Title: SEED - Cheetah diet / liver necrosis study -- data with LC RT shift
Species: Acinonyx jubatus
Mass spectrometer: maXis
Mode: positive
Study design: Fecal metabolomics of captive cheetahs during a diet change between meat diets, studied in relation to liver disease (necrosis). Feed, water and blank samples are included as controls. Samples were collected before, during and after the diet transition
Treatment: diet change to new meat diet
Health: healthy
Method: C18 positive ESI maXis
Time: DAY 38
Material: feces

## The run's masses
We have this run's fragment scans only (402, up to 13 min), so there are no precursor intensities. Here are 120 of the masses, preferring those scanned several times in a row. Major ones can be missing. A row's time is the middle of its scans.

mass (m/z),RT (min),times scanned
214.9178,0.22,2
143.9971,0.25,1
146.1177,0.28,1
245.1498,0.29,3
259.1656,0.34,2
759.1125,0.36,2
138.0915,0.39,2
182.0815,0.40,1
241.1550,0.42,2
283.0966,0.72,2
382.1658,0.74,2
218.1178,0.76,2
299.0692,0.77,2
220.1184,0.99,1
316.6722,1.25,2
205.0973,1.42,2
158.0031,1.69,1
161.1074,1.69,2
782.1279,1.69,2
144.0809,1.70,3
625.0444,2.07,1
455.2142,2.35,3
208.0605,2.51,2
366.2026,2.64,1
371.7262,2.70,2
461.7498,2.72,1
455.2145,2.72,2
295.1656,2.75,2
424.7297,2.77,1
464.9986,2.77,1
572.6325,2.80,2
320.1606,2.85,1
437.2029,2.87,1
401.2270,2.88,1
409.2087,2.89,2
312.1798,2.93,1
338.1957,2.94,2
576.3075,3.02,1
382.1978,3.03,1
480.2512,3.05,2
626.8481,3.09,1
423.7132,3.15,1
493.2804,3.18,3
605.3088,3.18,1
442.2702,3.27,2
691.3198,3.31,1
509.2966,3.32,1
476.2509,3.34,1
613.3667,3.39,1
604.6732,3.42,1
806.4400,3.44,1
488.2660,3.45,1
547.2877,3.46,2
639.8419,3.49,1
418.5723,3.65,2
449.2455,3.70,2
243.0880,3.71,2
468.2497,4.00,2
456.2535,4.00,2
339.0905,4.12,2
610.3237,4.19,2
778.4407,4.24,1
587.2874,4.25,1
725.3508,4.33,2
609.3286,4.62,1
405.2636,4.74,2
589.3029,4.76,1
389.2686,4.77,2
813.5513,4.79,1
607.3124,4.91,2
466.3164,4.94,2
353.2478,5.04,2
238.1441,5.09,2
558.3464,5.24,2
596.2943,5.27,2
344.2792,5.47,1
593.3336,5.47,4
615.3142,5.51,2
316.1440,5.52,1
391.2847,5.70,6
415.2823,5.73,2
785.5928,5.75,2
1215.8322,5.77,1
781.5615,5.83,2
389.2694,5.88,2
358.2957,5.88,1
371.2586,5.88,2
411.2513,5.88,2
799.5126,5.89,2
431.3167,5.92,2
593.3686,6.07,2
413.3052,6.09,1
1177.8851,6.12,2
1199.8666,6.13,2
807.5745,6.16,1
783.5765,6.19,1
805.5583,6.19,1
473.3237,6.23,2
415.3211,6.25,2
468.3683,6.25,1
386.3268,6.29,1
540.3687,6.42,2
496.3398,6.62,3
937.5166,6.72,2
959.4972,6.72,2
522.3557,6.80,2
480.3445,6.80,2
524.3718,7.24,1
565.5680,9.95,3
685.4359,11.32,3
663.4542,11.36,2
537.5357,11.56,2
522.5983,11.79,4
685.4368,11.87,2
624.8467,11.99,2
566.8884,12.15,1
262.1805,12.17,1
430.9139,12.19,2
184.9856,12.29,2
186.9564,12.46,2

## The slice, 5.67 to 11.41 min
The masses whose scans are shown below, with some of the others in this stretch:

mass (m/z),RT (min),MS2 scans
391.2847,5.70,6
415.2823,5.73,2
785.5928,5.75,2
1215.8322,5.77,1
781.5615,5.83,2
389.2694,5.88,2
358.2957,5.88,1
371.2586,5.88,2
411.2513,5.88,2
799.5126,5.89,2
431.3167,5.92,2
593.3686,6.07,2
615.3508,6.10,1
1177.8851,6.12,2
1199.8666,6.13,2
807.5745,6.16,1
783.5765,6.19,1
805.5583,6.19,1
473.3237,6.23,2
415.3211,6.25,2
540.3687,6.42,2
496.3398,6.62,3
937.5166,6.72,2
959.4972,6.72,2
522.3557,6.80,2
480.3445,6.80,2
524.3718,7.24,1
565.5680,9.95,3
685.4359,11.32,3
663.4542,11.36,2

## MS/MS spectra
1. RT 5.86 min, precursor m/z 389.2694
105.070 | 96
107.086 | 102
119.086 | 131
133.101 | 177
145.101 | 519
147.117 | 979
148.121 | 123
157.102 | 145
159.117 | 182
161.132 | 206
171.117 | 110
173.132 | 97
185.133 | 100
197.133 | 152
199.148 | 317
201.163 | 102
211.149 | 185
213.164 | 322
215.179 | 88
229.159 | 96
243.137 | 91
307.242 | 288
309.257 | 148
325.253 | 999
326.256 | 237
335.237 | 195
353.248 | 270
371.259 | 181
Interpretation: Composition C24H37O4+; not identified further. Confidence 1.00. Class: Steroids and steroid derivatives.

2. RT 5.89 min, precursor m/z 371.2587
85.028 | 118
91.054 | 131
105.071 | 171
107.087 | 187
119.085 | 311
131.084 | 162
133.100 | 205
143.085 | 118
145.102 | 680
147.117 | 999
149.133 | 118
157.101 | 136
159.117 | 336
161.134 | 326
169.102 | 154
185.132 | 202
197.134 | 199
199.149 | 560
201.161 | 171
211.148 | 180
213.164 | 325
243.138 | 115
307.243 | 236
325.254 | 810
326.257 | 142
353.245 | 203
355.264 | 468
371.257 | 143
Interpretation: Composition C24H35O3+; not identified further. Confidence 1.00. Class: Steroids and steroid derivatives.

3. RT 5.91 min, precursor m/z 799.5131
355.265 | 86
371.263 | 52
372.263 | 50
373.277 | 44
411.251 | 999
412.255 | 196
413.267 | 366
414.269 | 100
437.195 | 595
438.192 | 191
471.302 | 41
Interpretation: Assigned ions: 413.267 C24H38NaO4+, 411.251 C24H36NaO4+. Composition C48H72NaO8+; not identified further. Confidence 1.00. Class: Steroids and steroid derivatives.

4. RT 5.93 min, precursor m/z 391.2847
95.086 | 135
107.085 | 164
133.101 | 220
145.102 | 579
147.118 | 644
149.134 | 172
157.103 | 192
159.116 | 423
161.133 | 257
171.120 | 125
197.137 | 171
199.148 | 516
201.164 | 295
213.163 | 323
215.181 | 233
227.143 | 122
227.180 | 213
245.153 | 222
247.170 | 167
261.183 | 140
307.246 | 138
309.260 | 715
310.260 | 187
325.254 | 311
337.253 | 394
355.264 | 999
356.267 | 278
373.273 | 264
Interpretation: Ion C24H39O4+, likely [M+H]+ of C24H38O4; structure open. Confidence 0.93. Class: Steroids and steroid derivatives.

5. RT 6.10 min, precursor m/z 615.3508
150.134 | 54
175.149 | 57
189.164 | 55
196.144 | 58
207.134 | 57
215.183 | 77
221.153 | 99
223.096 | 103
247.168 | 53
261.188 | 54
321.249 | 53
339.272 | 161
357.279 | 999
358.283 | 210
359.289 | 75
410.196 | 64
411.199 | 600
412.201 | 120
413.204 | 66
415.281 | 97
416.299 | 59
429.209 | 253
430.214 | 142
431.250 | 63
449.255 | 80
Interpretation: Ion C33H52NaO9+, likely [M+Na]+ of C33H52O9; structure open. Confidence 0.78. Class: Steroids and steroid derivatives. This scan alone may not settle the call.
Possible structures for C33H52O9 [M+Na]+ (probability):
  C=C1CCC(O)CC1=CC=C1CCCC2(C)C1CCC2C(C)CCC(OC1OC(C(=O)O)C(O)C(O)C1O)C(C)(C)O 13%
  none of these 87%

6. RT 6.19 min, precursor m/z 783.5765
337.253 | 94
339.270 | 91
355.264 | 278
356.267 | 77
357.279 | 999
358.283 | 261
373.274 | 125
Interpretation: Peaks explained: 373.274 C24H37O3+, 357.279 C24H37O2+, 355.264 C24H35O2+. Tentatively CC(CCC(=O)O)C1CCC2C3C(O)CC4CC(OC(=O)CCC(C)C5CCC6C7C(O)CC8CC(O)CCC8(C)C7CC(O)C56C)CCC4(C)C3CCC12C or a related isomer (C48H78O8, [M+H]+). Confidence 0.52.
Possible structures for C48H78O8 [M+H]+ (probability):
  CC(CCC(=O)O)C1CCC2C3C(O)CC4CC(OC(=O)CCC(C)C5CCC6C7C(O)CC8CC(O)CCC8(C)C7CC(O)C56C)CCC4(C)C3CCC12C 38%
  CC(CCC(=O)OC1CCC2(C)C(C1)CC(O)C1C2CC(O)C2(C)C(C(C)CCC(=O)O)CCC12)C1CCC2C3CCC4CC(O)CCC4(C)C3CC(O)C12C 10%
  CC(CCC(=O)OC1CCC2(C)C(C1)CC(O)C1C2CC(O)C2(C)C(C(C)CCC(=O)O)CCC12)C1CCC2C3C(O)CC4CC(O)CCC4(C)C3CCC12C 7%
  none of these 45%

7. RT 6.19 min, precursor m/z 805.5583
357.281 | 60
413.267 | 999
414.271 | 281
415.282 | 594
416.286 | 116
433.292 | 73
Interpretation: Appears at about the same time as scan 6, and the two masses fit one molecule, C48H78O8, as [M+H]+ there and [M+Na]+ here. Tentatively CC(CCC(=O)O)C1CCC2C3C(O)CC4CC(OC(=O)CCC(C)C5CCC6C7C(O)CC8CC(O)CCC8(C)C7CC(O)C56C)CCC4(C)C3CCC12C or a related isomer (C48H78O8, [M+Na]+). This ion alone may not settle the call. Confidence 0.51.

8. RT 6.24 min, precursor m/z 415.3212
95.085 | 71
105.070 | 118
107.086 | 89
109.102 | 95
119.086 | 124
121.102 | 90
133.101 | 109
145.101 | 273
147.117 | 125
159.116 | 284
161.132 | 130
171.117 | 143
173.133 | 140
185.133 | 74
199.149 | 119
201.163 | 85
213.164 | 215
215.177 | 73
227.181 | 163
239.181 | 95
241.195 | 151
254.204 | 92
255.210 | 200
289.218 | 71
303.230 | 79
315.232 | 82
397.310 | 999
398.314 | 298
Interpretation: C27H46O5, seen as [M+H-2H2O]+. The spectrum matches trihydroxycholestanoic acid, CC(CCCC(C)C1CCC2C3C(O)CC4CC(O)CCC4(C)C3CC(O)C12C)C(=O)O (MSI level 2). (Lipids and lipid-like molecules > Steroids and steroid derivatives)

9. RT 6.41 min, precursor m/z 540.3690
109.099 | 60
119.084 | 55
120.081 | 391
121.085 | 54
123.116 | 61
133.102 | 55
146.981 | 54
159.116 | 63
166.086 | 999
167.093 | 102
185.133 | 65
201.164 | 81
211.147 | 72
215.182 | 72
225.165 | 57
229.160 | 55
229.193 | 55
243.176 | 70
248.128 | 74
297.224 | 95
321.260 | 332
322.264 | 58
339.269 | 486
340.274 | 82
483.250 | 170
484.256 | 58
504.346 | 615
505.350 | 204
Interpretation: Neutral losses: H4O2 (two waters) to 504.346. Level 2: Phe-DCA | C33H49NO5 | [M+H]+ | OC1CC2C(CCC3CC(O)CCC32C)C2CCC(C(C)CCC(=O)NC(Cc3ccccc3)C(=O)O)C12C Could also be Phenylalanine conjugated chenodeoxycholic acid (CC(CCC(=O)NC(Cc1ccccc1)C(=O)O)C1CCC2C3C(O)CC4CC(O)CCC4(C)C3CCC12C).

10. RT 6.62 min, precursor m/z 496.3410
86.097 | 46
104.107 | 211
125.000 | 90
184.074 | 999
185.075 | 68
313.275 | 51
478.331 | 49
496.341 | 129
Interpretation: Level 3: LPC 16:0 | C24H50NO7P | [M+H]+.

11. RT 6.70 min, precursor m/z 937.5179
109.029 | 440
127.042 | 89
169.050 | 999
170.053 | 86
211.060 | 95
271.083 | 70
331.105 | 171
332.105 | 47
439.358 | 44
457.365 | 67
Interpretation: Composition C49H77O17+; not identified further. Confidence 0.94. Class: Prenol lipids.

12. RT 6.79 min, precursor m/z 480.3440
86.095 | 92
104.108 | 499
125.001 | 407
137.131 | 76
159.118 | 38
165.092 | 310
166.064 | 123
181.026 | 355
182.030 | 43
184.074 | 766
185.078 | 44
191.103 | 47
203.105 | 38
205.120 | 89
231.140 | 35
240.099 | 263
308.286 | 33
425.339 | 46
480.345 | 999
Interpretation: Ion C24H51NO6P+, likely [M+H]+ of C24H50NO6P; structure open. Confidence 0.96. Class: Glycerophospholipids.

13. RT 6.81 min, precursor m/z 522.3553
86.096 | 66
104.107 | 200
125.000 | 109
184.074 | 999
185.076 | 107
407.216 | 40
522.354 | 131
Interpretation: LPC 18:1, C26H52NO7P, [M+H]+; lysophosphatidylcholine by its class-specific fragments.

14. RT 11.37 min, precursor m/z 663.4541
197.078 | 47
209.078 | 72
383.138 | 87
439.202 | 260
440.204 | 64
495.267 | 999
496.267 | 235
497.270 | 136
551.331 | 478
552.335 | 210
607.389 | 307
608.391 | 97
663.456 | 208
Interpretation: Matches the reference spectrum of Tris(2,4-di-tert-butylphenyl)phosphate. Formula C42H63O4P, ion [M+H]+, structure CC(C)(C)c1ccc(OP(=O)(Oc2ccc(C(C)(C)C)cc2C(C)(C)C)Oc2ccc(C(C)(C)C)cc2C(C)(C)C)c(C(C)(C)C)c1. Compound class: Organic acids and derivatives / Organic phosphoric acids and derivatives.

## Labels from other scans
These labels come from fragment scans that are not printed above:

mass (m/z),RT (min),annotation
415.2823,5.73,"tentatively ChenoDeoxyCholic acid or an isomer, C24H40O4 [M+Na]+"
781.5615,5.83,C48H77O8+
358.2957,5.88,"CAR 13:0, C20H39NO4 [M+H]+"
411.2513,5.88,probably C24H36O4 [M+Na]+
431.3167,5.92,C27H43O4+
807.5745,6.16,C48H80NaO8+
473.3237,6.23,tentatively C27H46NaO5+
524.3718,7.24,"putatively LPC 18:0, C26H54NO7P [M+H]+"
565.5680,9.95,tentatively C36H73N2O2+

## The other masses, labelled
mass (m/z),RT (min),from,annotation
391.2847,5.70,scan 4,probably C24H38O4 [M+H]+
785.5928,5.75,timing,probably [2M+H]+ of the molecule that gives 415.2823 (tentatively ChenoDeoxyCholic acid or an isomer)
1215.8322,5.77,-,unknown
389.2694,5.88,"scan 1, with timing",probably [M+H]+ of the molecule that gives 411.2513 (C24H36O4)
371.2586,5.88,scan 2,C24H35O3+
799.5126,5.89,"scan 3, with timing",probably [2M+Na]+ of the molecule that gives 411.2513 (C24H36O4)
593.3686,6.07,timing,probably [M+H]+ of the molecule that gives 615.3508 (C33H52O9)
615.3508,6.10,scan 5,probably C33H52O9 [M+Na]+
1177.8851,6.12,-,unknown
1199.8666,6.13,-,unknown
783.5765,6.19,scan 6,"tentatively CC(CCC(=O)O)C1CCC2C3C(O)CC4CC(OC(=O)CCC(C)C5CCC6C7C(O)CC8CC(O)CCC8(C)C7CC(O)C56C)CCC4(C)C3CCC12C or an isomer, C48H78O8 [M+H]+"
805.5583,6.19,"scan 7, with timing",probably [M+Na]+ of the molecule that gives 783.5765 (C48H78O8)
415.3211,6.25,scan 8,"putatively trihydroxycholestanoic acid, C27H46O5 [M+H-2H2O]+"
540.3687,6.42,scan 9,"putatively Phe-DCA or an isomer, C33H49NO5 [M+H]+"
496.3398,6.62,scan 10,"LPC 16:0, C24H50NO7P [M+H]+"
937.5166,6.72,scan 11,C49H77O17+
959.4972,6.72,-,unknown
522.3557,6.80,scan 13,"LPC 18:1, C26H52NO7P [M+H]+"
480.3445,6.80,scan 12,probably C24H50NO6P [M+H]+
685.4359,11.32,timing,"probably [M+Na]+ of the molecule that gives 663.4542 (putatively Tris(2,4-di-tert-butylphenyl)phosphate), usually a lab contaminant"
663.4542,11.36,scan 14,"putatively Tris(2,4-di-tert-butylphenyl)phosphate, C42H63O4P [M+H]+, usually a lab contaminant"

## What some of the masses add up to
- At 5.73 min, 2 masses probably come from one molecule, tentatively ChenoDeoxyCholic acid or an isomer (C24H40O4): 415.2823 [M+Na]+ and 785.5928 [2M+H]+.
- At 5.88 min, 3 masses probably come from one molecule, C24H36O4: 411.2513 [M+Na]+, 389.2694 [M+H]+ and 799.5126 [2M+Na]+.
- At 6.10 min, 2 masses probably come from one molecule, C33H52O9: 615.3508 [M+Na]+ and 593.3686 [M+H]+.
- At 6.19 min, 2 masses probably come from one molecule, tentatively CC(CCC(=O)O)C1CCC2C3C(O)CC4CC(OC(=O)CCC(C)C5CCC6C7C(O)CC8CC(O)CCC8(C)C7CC(O)C56C)CCC4(C)C3CCC12C or an isomer (C48H78O8): 783.5765 [M+H]+ and 805.5583 [M+Na]+.
- At 11.36 min, 2 masses probably come from one molecule, putatively Tris(2,4-di-tert-butylphenyl)phosphate (C42H63O4P), usually a lab contaminant: 663.4542 [M+H]+ and 685.4359 [M+Na]+.